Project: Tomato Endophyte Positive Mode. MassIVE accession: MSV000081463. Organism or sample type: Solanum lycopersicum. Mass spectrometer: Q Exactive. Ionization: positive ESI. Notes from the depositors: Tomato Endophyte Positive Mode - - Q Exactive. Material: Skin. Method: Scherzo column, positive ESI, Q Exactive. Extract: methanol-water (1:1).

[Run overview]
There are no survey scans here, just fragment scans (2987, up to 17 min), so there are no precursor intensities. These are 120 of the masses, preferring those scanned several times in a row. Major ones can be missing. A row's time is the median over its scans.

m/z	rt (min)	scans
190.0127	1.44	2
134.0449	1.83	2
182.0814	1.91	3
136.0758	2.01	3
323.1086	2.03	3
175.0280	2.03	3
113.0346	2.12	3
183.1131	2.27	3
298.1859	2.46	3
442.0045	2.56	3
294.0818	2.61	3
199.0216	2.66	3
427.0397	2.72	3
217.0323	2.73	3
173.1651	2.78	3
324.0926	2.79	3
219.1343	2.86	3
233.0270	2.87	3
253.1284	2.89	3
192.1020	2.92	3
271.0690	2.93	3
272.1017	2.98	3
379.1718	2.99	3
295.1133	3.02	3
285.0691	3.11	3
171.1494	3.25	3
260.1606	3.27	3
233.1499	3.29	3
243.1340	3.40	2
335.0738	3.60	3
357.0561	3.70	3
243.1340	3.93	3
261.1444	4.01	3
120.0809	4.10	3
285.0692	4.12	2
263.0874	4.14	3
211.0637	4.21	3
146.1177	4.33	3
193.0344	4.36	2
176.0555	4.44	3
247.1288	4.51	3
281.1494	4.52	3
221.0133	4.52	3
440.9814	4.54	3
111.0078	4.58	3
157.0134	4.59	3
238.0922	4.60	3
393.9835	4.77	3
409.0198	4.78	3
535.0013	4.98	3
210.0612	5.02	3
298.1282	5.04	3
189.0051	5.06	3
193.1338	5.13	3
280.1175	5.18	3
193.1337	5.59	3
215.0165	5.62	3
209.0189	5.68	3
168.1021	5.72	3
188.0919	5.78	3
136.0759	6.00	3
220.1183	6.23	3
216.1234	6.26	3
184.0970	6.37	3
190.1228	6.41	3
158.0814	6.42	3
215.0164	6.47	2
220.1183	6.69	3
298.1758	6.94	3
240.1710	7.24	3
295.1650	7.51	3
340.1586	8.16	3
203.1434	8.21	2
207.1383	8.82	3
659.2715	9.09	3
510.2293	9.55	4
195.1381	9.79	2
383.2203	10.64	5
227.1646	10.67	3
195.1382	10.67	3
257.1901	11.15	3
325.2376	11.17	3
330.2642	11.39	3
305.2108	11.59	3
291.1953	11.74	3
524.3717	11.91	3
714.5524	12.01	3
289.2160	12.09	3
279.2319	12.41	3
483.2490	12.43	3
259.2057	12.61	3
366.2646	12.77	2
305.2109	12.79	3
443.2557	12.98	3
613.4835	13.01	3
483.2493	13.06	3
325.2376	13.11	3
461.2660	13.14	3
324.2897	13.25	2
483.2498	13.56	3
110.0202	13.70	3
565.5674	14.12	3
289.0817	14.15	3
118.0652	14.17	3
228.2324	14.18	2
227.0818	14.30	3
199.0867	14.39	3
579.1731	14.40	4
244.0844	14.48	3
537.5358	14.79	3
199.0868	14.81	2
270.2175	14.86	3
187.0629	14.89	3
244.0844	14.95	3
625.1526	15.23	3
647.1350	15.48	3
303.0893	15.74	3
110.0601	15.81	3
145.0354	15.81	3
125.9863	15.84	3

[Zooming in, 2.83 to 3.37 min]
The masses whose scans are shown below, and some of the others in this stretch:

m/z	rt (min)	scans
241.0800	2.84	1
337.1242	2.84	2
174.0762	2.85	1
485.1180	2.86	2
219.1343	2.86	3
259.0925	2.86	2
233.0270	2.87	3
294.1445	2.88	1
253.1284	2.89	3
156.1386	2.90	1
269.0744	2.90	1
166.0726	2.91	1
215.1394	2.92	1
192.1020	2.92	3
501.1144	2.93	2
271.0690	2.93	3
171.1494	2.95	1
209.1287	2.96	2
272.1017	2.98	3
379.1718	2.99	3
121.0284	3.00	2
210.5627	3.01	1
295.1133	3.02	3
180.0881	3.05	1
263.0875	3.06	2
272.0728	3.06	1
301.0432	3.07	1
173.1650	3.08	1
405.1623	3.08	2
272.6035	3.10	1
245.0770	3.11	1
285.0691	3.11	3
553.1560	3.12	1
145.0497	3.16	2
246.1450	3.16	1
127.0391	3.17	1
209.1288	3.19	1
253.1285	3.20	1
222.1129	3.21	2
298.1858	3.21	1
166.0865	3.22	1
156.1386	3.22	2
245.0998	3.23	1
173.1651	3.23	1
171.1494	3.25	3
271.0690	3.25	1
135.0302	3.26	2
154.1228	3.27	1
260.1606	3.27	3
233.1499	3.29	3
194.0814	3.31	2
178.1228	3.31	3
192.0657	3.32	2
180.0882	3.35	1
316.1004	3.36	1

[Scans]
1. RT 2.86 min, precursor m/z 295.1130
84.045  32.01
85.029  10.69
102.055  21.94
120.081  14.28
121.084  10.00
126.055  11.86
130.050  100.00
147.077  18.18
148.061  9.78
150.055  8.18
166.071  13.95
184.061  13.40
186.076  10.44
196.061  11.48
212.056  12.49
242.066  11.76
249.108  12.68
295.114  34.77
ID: Ion formula probably C10H19N2O8+. (p = 0.72). Likely class: Carboxylic acids and derivatives.
Peak assignments: 295.114 C10H19N2O8+ (precursor); 249.108 C9H17N2O6+ (CH2O2 lost); 242.066 C10H12NO6+ (2 H2O + NH3 lost); 212.056 C9H10NO5+; 196.061 C9H10NO4+; 186.076 C8H12NO4+ (C2H7NO4 lost); 184.061 C8H10NO4+; 166.071 C5H12NO5+ (C5H7NO3 lost); 150.055 C8H8NO2+; 148.061 C5H10NO4+ (C5H9NO4 lost); 147.077 C5H11N2O3+ (C5H8O5 lost); 130.050 C5H8NO3+ (C5H11NO5 lost); 126.055 C6H8NO2+ (C4H11NO6 lost); 120.081 C8H10N+; 102.055 C4H8NO2+ (C6H11NO6 lost); 85.029 C4H5O2+; 84.045 C4H6NO+

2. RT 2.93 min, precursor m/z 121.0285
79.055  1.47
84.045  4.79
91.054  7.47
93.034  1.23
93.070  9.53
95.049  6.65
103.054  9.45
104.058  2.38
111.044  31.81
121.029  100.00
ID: Ion formula C7H5O2+; adduct and structure open.

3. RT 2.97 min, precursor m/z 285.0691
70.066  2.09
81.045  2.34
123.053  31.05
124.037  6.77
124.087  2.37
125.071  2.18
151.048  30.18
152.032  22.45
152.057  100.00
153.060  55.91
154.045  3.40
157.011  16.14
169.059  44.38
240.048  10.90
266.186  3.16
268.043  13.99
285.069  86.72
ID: Ion formula probably C9H14N2NaO7+. (p = 0.70).
Peak assignments: 285.069 C9H14N2NaO7+ (precursor); 268.043 C9H11NNaO7+ (NH3 lost); 240.048 C8H11NNaO6+ (CH3NO lost); 169.059 C5H10N2NaO3+ (C4H4O4 lost); 157.011 C4H6NaO5+ (C5H8N2O2 lost); 152.032 C5H7NNaO3+ (C4H7NO4 lost); 151.048 C5H8N2NaO2+ (C4H6O5 lost); 124.037 C4H7NNaO2+ (C5H7NO5 lost); 123.053 C4H8N2NaO+ (C5H6O6 lost)
Structure candidates for C9H14N2O7 [M+Na]+, most likely first: 7% NC(=O)CCC(NC(=O)C(O)CC(=O)O)C(=O)O (in silico); 3% NC(=O)CCC(NC(=O)CC(O)C(=O)O)C(=O)O (in silico); 90% none of these

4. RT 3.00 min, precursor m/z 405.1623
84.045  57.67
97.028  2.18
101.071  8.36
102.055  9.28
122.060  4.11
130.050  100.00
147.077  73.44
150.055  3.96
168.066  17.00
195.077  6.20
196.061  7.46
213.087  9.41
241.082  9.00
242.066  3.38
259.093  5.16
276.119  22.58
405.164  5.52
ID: Ion C15H25N4O9+, likely [M+H]+ of C15H24N4O9; structure open. (p = 0.99). Likely class: Carboxylic acids and derivatives.
Peak assignments: 405.164 C15H25N4O9+ (precursor); 276.119 C10H18N3O6+ (C5H7NO3 lost); 259.093 C10H15N2O6+ (C5H10N2O3 lost); 241.082 C10H13N2O5+ (C5H12N2O4 lost); 213.087 C9H13N2O4+ (C6H12N2O5 lost); 196.061 C9H10NO4+; 195.077 C9H11N2O3+; 168.066 C8H10NO3+; 147.077 C5H11N2O3+; 130.050 C5H8NO3+; 122.060 C7H8NO+; 102.055 C4H8NO2+; 101.071 C4H9N2O+; 84.045 C4H6NO+
Structure candidates for C15H24N4O9 [M+H]+, most likely first: 44% NC(=O)CCC(NC(=O)CCC(NC(=O)CCC(N)C(=O)O)C(=O)O)C(=O)O; 56% none of these

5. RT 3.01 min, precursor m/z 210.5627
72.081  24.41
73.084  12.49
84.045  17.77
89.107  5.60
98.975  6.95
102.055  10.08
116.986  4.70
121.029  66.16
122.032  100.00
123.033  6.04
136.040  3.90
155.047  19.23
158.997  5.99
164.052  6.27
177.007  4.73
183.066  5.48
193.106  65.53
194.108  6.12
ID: Not annotated.

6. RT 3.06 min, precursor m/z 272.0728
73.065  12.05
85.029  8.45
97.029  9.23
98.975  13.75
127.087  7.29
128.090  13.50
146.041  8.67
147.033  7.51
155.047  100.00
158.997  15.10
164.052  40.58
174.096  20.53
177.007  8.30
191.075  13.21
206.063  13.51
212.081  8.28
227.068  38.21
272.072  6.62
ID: Ion formula probably C7H16N2O7P+. The selected precursor is its M+1 isotope peak.

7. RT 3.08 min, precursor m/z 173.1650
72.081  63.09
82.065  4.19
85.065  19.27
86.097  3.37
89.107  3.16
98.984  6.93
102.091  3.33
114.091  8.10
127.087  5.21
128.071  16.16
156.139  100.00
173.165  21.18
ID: Ion C9H21N2O+, likely [M+H]+ of C9H20N2O; structure open. (p = 0.99).
Peak assignments: 173.165 C9H21N2O+ (precursor); 156.139 C9H18NO+ (NH3 lost); 114.091 C6H12NO+ (C3H9N lost); 85.065 C5H9O+ (C4H12N2 lost); 82.065 C5H8N+; 72.081 C4H10N+ (C5H11NO lost)

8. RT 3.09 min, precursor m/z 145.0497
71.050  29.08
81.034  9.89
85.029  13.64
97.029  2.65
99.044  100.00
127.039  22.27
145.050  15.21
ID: Ion formula C6H9O4+; adduct and structure open. (p = 1.00).
Peak assignments: 145.050 C6H9O4+ (precursor); 127.039 C6H7O3+ (H2O lost); 99.044 C5H7O2+ (CH2O2 lost); 85.029 C4H5O2+ (C2H4O2 lost); 81.034 C5H5O+ (CH2O2 + H2O lost); 71.050 C4H7O+ (C2H2O3 lost)

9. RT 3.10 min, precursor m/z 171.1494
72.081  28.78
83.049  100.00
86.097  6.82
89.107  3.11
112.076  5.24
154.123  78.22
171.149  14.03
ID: Ion C9H19N2O+, likely [M+H]+ of C9H18N2O; structure open. (p = 0.99).
Peak assignments: 171.149 C9H19N2O+ (precursor); 154.123 C9H16NO+ (NH3 lost); 112.076 C6H10NO+ (C3H9N lost); 86.097 C5H12N+ (C4H7NO lost); 83.049 C5H7O+ (C4H12N2 lost); 72.081 C4H10N+ (C5H9NO lost)
Structure candidates for C9H18N2O [M+H]+, most likely first: 36% N-(4-aminobutyl)-3-methylbut-2-enamide, CC(C)=CC(=O)NCCCCN; 12% N-(4-aminobutyl)-2-methylbut-2-enamide, CC=C(C)C(=O)NCCCCN; 52% none of these

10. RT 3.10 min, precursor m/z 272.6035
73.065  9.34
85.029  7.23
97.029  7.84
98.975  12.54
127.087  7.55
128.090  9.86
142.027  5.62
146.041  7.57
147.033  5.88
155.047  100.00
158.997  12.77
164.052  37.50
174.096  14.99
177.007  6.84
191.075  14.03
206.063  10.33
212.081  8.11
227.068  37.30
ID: Not annotated.

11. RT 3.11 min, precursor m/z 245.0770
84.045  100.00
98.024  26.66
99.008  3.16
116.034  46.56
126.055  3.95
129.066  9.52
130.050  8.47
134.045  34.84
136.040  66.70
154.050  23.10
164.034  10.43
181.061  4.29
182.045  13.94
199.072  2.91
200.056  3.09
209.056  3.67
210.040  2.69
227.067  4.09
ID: Ion formula C9H13N2O6+; adduct and structure open. (p = 1.00). Likely class: Carboxylic acids and derivatives.
Peak assignments: 227.067 C9H11N2O5+ (H2O lost); 182.045 C8H8NO4+ (CH5NO2 lost); 181.061 C8H9N2O3+ (CH2O2 + H2O lost); 164.034 C8H6NO3+; 154.050 C7H8NO3+ (C2H5NO3 lost); 136.040 C7H6NO2+ (C2H7NO4 lost); 134.045 C4H8NO4+ (C5H5NO2 lost); 130.050 C5H8NO3+ (C4H5NO3 lost); 129.066 C5H9N2O2+ (C4H4O4 lost); 116.034 C4H6NO3+ (C5H7NO3 lost); 98.024 C4H4NO2+ (C5H9NO4 lost); 84.045 C4H6NO+ (C5H7NO5 lost)

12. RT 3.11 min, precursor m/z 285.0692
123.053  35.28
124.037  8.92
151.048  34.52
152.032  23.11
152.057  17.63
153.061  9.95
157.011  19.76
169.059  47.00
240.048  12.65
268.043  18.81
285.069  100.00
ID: Ion formula probably C9H14N2NaO7+. (p = 0.66).
Peak assignments: 285.069 C9H14N2NaO7+ (precursor); 268.043 C9H11NNaO7+ (NH3 lost); 240.048 C8H11NNaO6+ (CH3NO lost); 169.059 C5H10N2NaO3+ (C4H4O4 lost); 157.011 C4H6NaO5+ (C5H8N2O2 lost); 152.032 C5H7NNaO3+ (C4H7NO4 lost); 151.048 C5H8N2NaO2+ (C4H6O5 lost); 124.037 C4H7NNaO2+ (C5H7NO5 lost); 123.053 C4H8N2NaO+ (C5H6O6 lost)
Structure candidates for C9H14N2O7 [M+Na]+, most likely first: 9% NC(=O)CCC(NC(=O)C(O)CC(=O)O)C(=O)O (in silico); 5% NC(=O)CCC(NC(=O)CC(O)C(=O)O)C(=O)O (in silico); 86% none of these

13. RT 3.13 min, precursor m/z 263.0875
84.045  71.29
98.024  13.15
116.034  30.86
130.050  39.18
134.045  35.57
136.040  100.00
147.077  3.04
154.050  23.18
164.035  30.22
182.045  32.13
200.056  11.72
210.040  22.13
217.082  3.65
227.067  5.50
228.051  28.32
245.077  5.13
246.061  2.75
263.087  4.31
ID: Ion C9H15N2O7+, likely [M+H]+ of C9H14N2O7; structure open. (p = 0.99). Likely class: Carboxylic acids and derivatives.
Peak assignments: 263.087 C9H15N2O7+ (precursor); 245.077 C9H13N2O6+ (H2O lost); 228.051 C9H10NO6+ (H2O + NH3 lost); 227.067 C9H11N2O5+ (2 H2O lost); 210.040 C9H8NO5+ (2 H2O + NH3 lost); 200.056 C8H10NO5+ (CH5NO2 lost); 182.045 C8H8NO4+; 164.035 C8H6NO3+; 154.050 C7H8NO3+ (C2H7NO4 lost); 136.040 C7H6NO2+; 134.045 C4H8NO4+ (C5H7NO3 lost); 130.050 C5H8NO3+ (C4H7NO4 lost); 116.034 C4H6NO3+ (C5H9NO4 lost); 98.024 C4H4NO2+ (C5H11NO5 lost); 84.045 C4H6NO+ (C5H9NO6 lost)
Structure candidates for C9H14N2O7 [M+H]+, most likely first: 16% NC(=O)CCC(NC(=O)C(O)CC(=O)O)C(=O)O (in silico); 7% NC(CCC(=O)O)C(=O)NC(CC(=O)O)C(=O)O; 77% none of these

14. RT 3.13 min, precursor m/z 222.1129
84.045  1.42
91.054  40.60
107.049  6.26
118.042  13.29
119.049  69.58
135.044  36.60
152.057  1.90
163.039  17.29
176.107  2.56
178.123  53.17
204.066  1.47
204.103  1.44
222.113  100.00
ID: Ion formula C12H16NO3+; adduct and structure open. (p = 1.00).
Peak assignments: 222.113 C12H16NO3+ (precursor); 178.123 C11H16NO+ (CO2 lost); 163.039 C9H7O3+ (C3H9N lost); 135.044 C8H7O2+ (C4H9NO lost); 119.049 C8H7O+ (C4H9NO2 lost); 118.042 C8H6O+•; 107.049 C7H7O+ (C5H9NO2 lost); 91.054 C7H7+ (C5H9NO3 lost)

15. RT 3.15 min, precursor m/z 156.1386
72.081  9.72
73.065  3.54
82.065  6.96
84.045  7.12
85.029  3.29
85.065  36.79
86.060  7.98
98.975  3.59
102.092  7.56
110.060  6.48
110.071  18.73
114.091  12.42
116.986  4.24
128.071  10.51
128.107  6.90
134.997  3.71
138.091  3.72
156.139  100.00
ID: Ion formula probably C9H18NO+. (p = 0.78).
Peak assignments: 156.139 C9H18NO+ (precursor); 128.107 C7H14NO+ (C2H4 lost); 114.091 C6H12NO+ (C3H6 lost); 102.092 C5H12NO+ (C4H6 lost); 86.060 C4H8NO+ (C5H10 lost); 85.065 C5H9O+ (C4H9N lost); 84.045 C4H6NO+ (C5H12 lost); 82.065 C5H8N+ (C4H10O lost); 73.065 C4H9O+ (C5H9N lost); 72.081 C4H10N+ (C5H8O lost)

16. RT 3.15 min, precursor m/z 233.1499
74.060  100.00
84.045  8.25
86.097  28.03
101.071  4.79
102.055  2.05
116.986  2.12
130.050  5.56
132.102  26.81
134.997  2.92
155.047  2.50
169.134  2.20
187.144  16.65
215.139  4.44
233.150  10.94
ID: Ion C10H21N2O4+, likely [M+H]+ of C10H20N2O4; structure open. (p = 0.97). Likely class: Carboxylic acids and derivatives.
Peak assignments: 233.150 C10H21N2O4+ (precursor); 215.139 C10H19N2O3+ (H2O lost); 187.144 C9H19N2O2+ (CH2O2 lost); 132.102 C6H14NO2+ (C4H7NO2 lost); 130.050 C5H8NO3+ (C5H13NO lost); 101.071 C4H9N2O+ (C6H12O3 lost); 86.097 C5H12N+ (C5H9NO4 lost); 84.045 C4H6NO+ (C6H15NO3 lost); 74.060 C3H8NO+ (C7H13NO3 lost)

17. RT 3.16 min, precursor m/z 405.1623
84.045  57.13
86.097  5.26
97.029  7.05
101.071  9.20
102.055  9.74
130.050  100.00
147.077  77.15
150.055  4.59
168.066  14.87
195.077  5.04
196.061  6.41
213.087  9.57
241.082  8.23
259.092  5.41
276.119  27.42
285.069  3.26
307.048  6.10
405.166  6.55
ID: Ion C15H25N4O9+, likely [M+H]+ of C15H24N4O9; structure open. (p = 0.99).
Peak assignments: 405.166 C15H25N4O9+ (precursor); 276.119 C10H18N3O6+ (C5H7NO3 lost); 259.092 C10H15N2O6+ (C5H10N2O3 lost); 241.082 C10H13N2O5+ (C5H12N2O4 lost); 213.087 C9H13N2O4+ (C6H12N2O5 lost); 196.061 C9H10NO4+; 195.077 C9H11N2O3+; 168.066 C8H10NO3+; 150.055 C8H8NO2+; 147.077 C5H11N2O3+; 130.050 C5H8NO3+; 102.055 C4H8NO2+; 101.071 C4H9N2O+; 97.029 C5H5O2+; 86.097 C5H12N+; 84.045 C4H6NO+
Structure candidates for C15H24N4O9 [M+H]+, most likely first: 44% NC(=O)CCC(NC(=O)CCC(NC(=O)CCC(N)C(=O)O)C(=O)O)C(=O)O; 56% none of these

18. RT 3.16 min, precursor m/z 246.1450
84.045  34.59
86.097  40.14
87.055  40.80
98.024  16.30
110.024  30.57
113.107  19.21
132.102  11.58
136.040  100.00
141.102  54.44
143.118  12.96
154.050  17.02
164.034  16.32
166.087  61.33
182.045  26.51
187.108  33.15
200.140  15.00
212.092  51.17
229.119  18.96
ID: [M+H]+ of C10H19N3O4; a weak lead is Asn-Leu, CC(C)CC(NC(=O)C(N)CC(N)=O)C(=O)O or something close to it. (p = 0.51).
Peak assignments: 229.119 C10H17N2O4+ (NH3 lost); 200.140 C9H18N3O2+ (CH2O2 lost); 187.108 C8H15N2O3+ (C2H5NO lost); 166.087 C9H12NO2+; 154.050 C7H8NO3+; 143.118 C7H15N2O+ (C3H5NO3 lost); 141.102 C7H13N2O+ (C3H7NO3 lost); 136.040 C7H6NO2+; 132.102 C6H14NO2+ (C4H6N2O2 lost); 113.107 C6H13N2+ (C4H7NO4 lost); 110.024 C5H4NO2+; 98.024 C4H4NO2+ (C6H16N2O2 lost); 87.055 C3H7N2O+ (C7H13NO3 lost); 86.097 C5H12N+ (C5H8N2O4 lost); 84.045 C4H6NO+ (C6H14N2O3 lost)
Structure candidates for C10H19N3O4 [M+H]+, most likely first: 40% Asn-Leu, CC(C)CC(NC(=O)C(N)CC(N)=O)C(=O)O; 5% Asparaginyl-Isoleucine, CCC(C)C(NC(=O)C(N)CC(N)=O)C(=O)O; 55% none of these

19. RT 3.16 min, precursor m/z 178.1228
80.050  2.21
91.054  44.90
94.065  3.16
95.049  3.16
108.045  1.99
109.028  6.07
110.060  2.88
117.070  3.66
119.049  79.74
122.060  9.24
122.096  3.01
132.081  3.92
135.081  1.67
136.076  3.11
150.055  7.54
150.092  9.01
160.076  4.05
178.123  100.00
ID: Ion formula C11H16NO+; adduct and structure open. (p = 1.00).
Peak assignments: 178.123 C11H16NO+ (precursor); 150.092 C9H12NO+ (C2H4 lost); 132.081 C9H10N+ (C2H6O lost); 122.060 C7H8NO+ (C4H8 lost); 119.049 C8H7O+ (C3H9N lost); 117.070 C9H9+ (C2H7NO lost); 91.054 C7H7+ (C4H9NO lost)

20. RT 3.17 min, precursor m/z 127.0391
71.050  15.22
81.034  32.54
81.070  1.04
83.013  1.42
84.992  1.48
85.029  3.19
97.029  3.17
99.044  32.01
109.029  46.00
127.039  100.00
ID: Ion formula C6H7O3+; adduct and structure open. (p = 1.00).
Peak assignments: 127.039 C6H7O3+ (precursor); 109.029 C6H5O2+ (H2O lost); 99.044 C5H7O2+ (CO lost); 97.029 C5H5O2+ (CH2O lost); 85.029 C4H5O2+ (C2H2O lost); 81.034 C5H5O+ (CH2O2 lost); 71.050 C4H7O+ (C2O2 lost)

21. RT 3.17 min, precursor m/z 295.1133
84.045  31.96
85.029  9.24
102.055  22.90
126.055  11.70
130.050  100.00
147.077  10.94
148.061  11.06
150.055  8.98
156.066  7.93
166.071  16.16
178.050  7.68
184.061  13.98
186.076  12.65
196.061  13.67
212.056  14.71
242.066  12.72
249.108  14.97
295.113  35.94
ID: Ion formula probably C10H19N2O8+. (p = 0.72). Likely class: Carboxylic acids and derivatives.
Peak assignments: 295.113 C10H19N2O8+ (precursor); 249.108 C9H17N2O6+ (CH2O2 lost); 242.066 C10H12NO6+ (2 H2O + NH3 lost); 212.056 C9H10NO5+; 196.061 C9H10NO4+; 186.076 C8H12NO4+ (C2H7NO4 lost); 184.061 C8H10NO4+; 178.050 C9H8NO3+; 166.071 C5H12NO5+ (C5H7NO3 lost); 156.066 C7H10NO3+ (C3H9NO5 lost); 150.055 C8H8NO2+; 148.061 C5H10NO4+ (C5H9NO4 lost); 147.077 C5H11N2O3+ (C5H8O5 lost); 130.050 C5H8NO3+ (C5H11NO5 lost); 126.055 C6H8NO2+ (C4H11NO6 lost); 102.055 C4H8NO2+ (C6H11NO6 lost); 85.029 C4H5O2+; 84.045 C4H6NO+

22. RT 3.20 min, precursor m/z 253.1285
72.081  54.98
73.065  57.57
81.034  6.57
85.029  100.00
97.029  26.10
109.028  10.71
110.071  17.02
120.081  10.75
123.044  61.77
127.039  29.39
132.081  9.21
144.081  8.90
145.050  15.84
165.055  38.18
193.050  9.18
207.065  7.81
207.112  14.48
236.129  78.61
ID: Precursor loses C6H12O6 to 73.065. Fragments with one fitting formula: 120.081 C8H10N+, 110.071 C5H8N3+, 73.065 C4H9O+, 72.081 C4H10N+. Commonly read as 110.071 (histidine immonium), though other structures fit.

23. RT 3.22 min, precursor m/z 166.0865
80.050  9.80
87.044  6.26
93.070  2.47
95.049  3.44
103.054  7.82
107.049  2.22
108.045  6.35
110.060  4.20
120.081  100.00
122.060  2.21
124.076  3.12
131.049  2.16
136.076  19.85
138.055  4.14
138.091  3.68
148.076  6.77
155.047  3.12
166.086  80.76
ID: Ion formula C9H12NO2+; adduct and structure open. (p = 1.00).
Peak assignments: 166.086 C9H12NO2+ (precursor); 148.076 C9H10NO+ (H2O lost); 138.055 C7H8NO2+ (C2H4 lost); 136.076 C8H10NO+ (CH2O lost); 120.081 C8H10N+ (CH2O2 lost); 110.060 C6H8NO+ (C3H4O lost); 108.045 C6H6NO+ (C3H6O lost); 103.054 C8H7+ (CH5NO2 lost); 87.044 C4H7O2+ (C5H5N lost); 80.050 C5H6N+ (C4H6O2 lost)

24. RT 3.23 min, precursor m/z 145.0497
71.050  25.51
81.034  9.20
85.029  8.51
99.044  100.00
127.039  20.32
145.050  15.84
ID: Ion formula C6H9O4+; adduct and structure open. (p = 1.00).
Peak assignments: 145.050 C6H9O4+ (precursor); 127.039 C6H7O3+ (H2O lost); 99.044 C5H7O2+ (CH2O2 lost); 85.029 C4H5O2+ (C2H4O2 lost); 81.034 C5H5O+ (CH2O2 + H2O lost); 71.050 C4H7O+ (C2H2O3 lost)

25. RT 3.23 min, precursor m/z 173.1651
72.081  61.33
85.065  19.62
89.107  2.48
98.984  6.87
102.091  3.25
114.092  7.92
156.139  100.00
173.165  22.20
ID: Ion C9H21N2O+, likely [M+H]+ of C9H20N2O; structure open. (p = 0.99).
Peak assignments: 173.165 C9H21N2O+ (precursor); 156.139 C9H18NO+ (NH3 lost); 114.092 C6H12NO+ (C3H9N lost); 85.065 C5H9O+ (C4H12N2 lost); 72.081 C4H10N+ (C5H11NO lost)

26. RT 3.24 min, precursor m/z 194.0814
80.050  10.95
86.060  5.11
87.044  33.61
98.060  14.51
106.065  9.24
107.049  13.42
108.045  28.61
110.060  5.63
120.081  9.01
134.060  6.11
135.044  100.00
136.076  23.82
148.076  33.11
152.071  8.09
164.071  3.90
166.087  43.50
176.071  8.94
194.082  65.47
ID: Ion formula C10H12NO3+; adduct and structure open. (p = 0.99).
Peak assignments: 194.082 C10H12NO3+ (precursor); 176.071 C10H10NO2+ (H2O lost); 166.087 C9H12NO2+ (CO lost); 152.071 C8H10NO2+ (C2H2O lost); 148.076 C9H10NO+ (CH2O2 lost); 136.076 C8H10NO+ (C2H2O2 lost); 135.044 C8H7O2+ (C2H5NO lost); 134.060 C8H8NO+ (C2H4O2 lost); 120.081 C8H10N+ (C2H2O3 lost); 110.060 C6H8NO+ (C4H4O2 lost); 108.045 C6H6NO+ (C4H6O2 lost); 107.049 C7H7O+ (C3H5NO2 lost); 106.065 C7H8N+ (C3H4O3 lost); 98.060 C5H8NO+ (C5H4O2 lost); 87.044 C4H7O2+ (C6H5NO lost); 86.060 C4H8NO+ (C6H4O2 lost); 80.050 C5H6N+ (C5H6O3 lost)

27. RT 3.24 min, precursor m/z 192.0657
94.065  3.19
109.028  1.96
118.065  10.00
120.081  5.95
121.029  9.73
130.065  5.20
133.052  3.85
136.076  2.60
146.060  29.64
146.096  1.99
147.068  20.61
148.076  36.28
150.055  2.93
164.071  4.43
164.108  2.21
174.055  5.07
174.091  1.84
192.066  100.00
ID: Ion formula C10H10NO3+; adduct and structure open. (p = 0.99).
Peak assignments: 192.066 C10H10NO3+ (precursor); 174.055 C10H8NO2+ (H2O lost); 164.071 C9H10NO2+ (CO lost); 150.055 C8H8NO2+ (C2H2O lost); 148.076 C9H10NO+ (CO2 lost); 147.068 C9H9NO+•; 146.060 C9H8NO+ (CH2O2 lost); 136.076 C8H10NO+ (C2O2 lost); 133.052 C8H7NO+•; 130.065 C9H8N+ (CH2O3 lost); 121.029 C7H5O2+ (C3H5NO lost); 120.081 C8H10N+ (C2O3 lost); 118.065 C8H8N+ (C2H2O3 lost); 109.028 C6H5O2+ (C4H5NO lost); 94.065 C6H8N+ (C4H2O3 lost)

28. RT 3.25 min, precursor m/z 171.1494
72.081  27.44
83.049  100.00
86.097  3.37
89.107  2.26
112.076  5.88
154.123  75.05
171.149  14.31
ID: Ion C9H19N2O+, likely [M+H]+ of C9H18N2O; structure open. (p = 0.99).
Peak assignments: 171.149 C9H19N2O+ (precursor); 154.123 C9H16NO+ (NH3 lost); 112.076 C6H10NO+ (C3H9N lost); 83.049 C5H7O+ (C4H12N2 lost); 72.081 C4H10N+ (C5H9NO lost)
Structure candidates for C9H18N2O [M+H]+, most likely first: 36% N-(4-aminobutyl)-3-methylbut-2-enamide, CC(C)=CC(=O)NCCCCN; 12% N-(4-aminobutyl)-2-methylbut-2-enamide, CC=C(C)C(=O)NCCCCN; 52% none of these

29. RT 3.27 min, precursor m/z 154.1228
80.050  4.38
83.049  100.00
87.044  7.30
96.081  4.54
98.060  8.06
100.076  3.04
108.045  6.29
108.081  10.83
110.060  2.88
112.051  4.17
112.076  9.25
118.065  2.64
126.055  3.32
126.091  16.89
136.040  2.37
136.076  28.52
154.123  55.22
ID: Elutes with scan 9, and the two masses fit one molecule, C9H18N2O, as [M+H]+ there and [M+H-NH3]+ here. The ion is then C9H16NO+.
Peak assignments: 154.123 C9H16NO+ (precursor); 126.091 C7H12NO+ (C2H4 lost); 112.076 C6H10NO+ (C3H6 lost); 108.081 C7H10N+ (C2H6O lost); 98.060 C5H8NO+ (C4H8 lost); 96.081 C6H10N+ (C3H6O lost); 83.049 C5H7O+ (C4H9N lost); 80.050 C5H6N+ (C4H10O lost)

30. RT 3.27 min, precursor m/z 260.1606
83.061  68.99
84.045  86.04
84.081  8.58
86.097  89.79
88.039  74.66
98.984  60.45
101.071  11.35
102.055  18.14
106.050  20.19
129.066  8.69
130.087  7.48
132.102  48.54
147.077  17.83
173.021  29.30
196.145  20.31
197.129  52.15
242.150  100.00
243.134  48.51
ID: [M+H]+ of C11H21N3O4; a weak lead is Gln-Leu, CC(C)CC(NC(=O)C(N)CCC(N)=O)C(=O)O or something close to it. (p = 0.51). Likely class: Carboxylic acids and derivatives.
Peak assignments: 243.134 C11H19N2O4+ (NH3 lost); 242.150 C11H20N3O3+ (H2O lost); 197.129 C10H17N2O2+ (CH5NO2 lost); 196.145 C10H18N3O+ (CH2O2 + H2O lost); 147.077 C5H11N2O3+ (C6H11NO lost); 132.102 C6H14NO2+ (C5H8N2O2 lost); 130.087 C6H12NO2+ (C5H10N2O2 lost); 129.066 C5H9N2O2+ (C6H13NO2 lost); 106.050 C3H8NO3+ (C8H14N2O lost); 102.055 C4H8NO2+ (C7H14N2O2 lost); 101.071 C4H9N2O+ (C7H13NO3 lost); 88.039 C3H6NO2+ (C8H16N2O2 lost); 86.097 C5H12N+ (C6H10N2O4 lost); 84.081 C5H10N+ (C6H12N2O4 lost); 84.045 C4H6NO+ (C7H16N2O3 lost); 83.061 C4H7N2+ (C7H15NO4 lost)

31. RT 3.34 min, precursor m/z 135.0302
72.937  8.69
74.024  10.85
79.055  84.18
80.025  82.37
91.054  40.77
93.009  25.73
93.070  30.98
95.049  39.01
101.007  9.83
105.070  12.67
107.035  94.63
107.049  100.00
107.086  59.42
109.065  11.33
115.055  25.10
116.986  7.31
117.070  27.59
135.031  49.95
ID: Ion formula C5H3N4O+; adduct and structure open. This scan alone may not settle the call.

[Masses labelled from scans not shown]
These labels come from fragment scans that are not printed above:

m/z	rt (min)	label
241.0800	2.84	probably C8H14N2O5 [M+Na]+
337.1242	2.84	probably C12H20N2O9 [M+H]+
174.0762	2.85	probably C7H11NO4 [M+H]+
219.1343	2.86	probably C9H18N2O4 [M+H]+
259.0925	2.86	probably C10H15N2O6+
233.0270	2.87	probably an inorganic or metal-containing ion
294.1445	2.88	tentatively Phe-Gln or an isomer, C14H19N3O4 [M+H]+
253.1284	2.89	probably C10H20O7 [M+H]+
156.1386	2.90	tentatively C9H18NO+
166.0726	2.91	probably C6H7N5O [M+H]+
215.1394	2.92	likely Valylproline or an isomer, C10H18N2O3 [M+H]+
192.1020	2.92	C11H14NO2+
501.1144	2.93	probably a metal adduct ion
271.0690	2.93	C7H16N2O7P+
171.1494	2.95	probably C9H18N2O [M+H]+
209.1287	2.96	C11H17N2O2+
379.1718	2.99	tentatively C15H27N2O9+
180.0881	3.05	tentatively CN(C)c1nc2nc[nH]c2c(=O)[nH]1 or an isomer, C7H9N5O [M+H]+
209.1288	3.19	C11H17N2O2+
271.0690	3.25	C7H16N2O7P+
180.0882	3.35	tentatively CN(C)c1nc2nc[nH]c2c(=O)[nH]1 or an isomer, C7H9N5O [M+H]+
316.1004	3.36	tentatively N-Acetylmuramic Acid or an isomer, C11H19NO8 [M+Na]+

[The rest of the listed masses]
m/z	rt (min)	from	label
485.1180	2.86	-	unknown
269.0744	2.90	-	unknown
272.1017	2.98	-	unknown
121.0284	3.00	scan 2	probably C7H5O2+
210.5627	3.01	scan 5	unknown
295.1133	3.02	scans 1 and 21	tentatively C10H19N2O8+
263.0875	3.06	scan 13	probably C9H14N2O7 [M+H]+
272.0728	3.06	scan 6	perhaps an isotope peak of C7H16N2O7P+
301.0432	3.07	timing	probably [M+K]+ of the molecule that gives 263.0875 (C9H14N2O7)
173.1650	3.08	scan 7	probably C9H20N2O [M+H]+
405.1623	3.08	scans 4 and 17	probably C15H24N4O9 [M+H]+
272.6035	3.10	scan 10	unknown
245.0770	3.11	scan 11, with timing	probably [M+H-H2O]+ of the molecule that gives 263.0875 (C9H14N2O7)
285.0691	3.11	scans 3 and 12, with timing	probably [M+Na]+ of the molecule that gives 263.0875 (C9H14N2O7)
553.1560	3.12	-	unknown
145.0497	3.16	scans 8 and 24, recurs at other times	C6H9O4+ (perhaps background, or a peak's tail)
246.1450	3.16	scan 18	tentatively Asn-Leu or an isomer, C10H19N3O4 [M+H]+
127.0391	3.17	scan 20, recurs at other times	C6H7O3+ (perhaps background, or a peak's tail)
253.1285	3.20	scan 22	unknown
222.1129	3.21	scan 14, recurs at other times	C12H16NO3+ (perhaps background, or a peak's tail)
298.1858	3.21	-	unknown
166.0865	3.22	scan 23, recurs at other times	C9H12NO2+ (perhaps background, or a peak's tail)
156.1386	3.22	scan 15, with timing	probably [M+H-NH3]+ of the molecule that gives 173.1651 (C9H20N2O)
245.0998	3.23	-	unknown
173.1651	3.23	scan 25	probably C9H20N2O [M+H]+
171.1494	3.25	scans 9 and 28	probably C9H18N2O [M+H]+
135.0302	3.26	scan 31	probably C5H3N4O+
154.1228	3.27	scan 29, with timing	probably [M+H-NH3]+ of the molecule that gives 171.1494 (C9H18N2O)
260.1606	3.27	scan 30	tentatively Gln-Leu or an isomer, C11H21N3O4 [M+H]+
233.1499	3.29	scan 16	probably C10H20N2O4 [M+H]+
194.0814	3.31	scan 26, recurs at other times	C10H12NO3+ (perhaps background, or a peak's tail)
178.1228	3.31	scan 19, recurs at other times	C11H16NO+ (perhaps background, or a peak's tail)
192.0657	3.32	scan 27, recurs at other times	C10H10NO3+ (perhaps background, or a peak's tail)

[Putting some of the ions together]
- At 3.06 min, 4 masses probably come from one molecule, C9H14N2O7: 263.0875 [M+H]+, 285.0691 [M+Na]+, 301.0432 [M+K]+ and 245.0770 [M+H-H2O]+.
- At 3.23 min, 2 masses probably come from one molecule, C9H20N2O: 173.1651 [M+H]+ and 156.1386 [M+H-NH3]+.
- At 3.25 min, 2 masses probably come from one molecule, C9H18N2O: 171.1494 [M+H]+ and 154.1228 [M+H-NH3]+.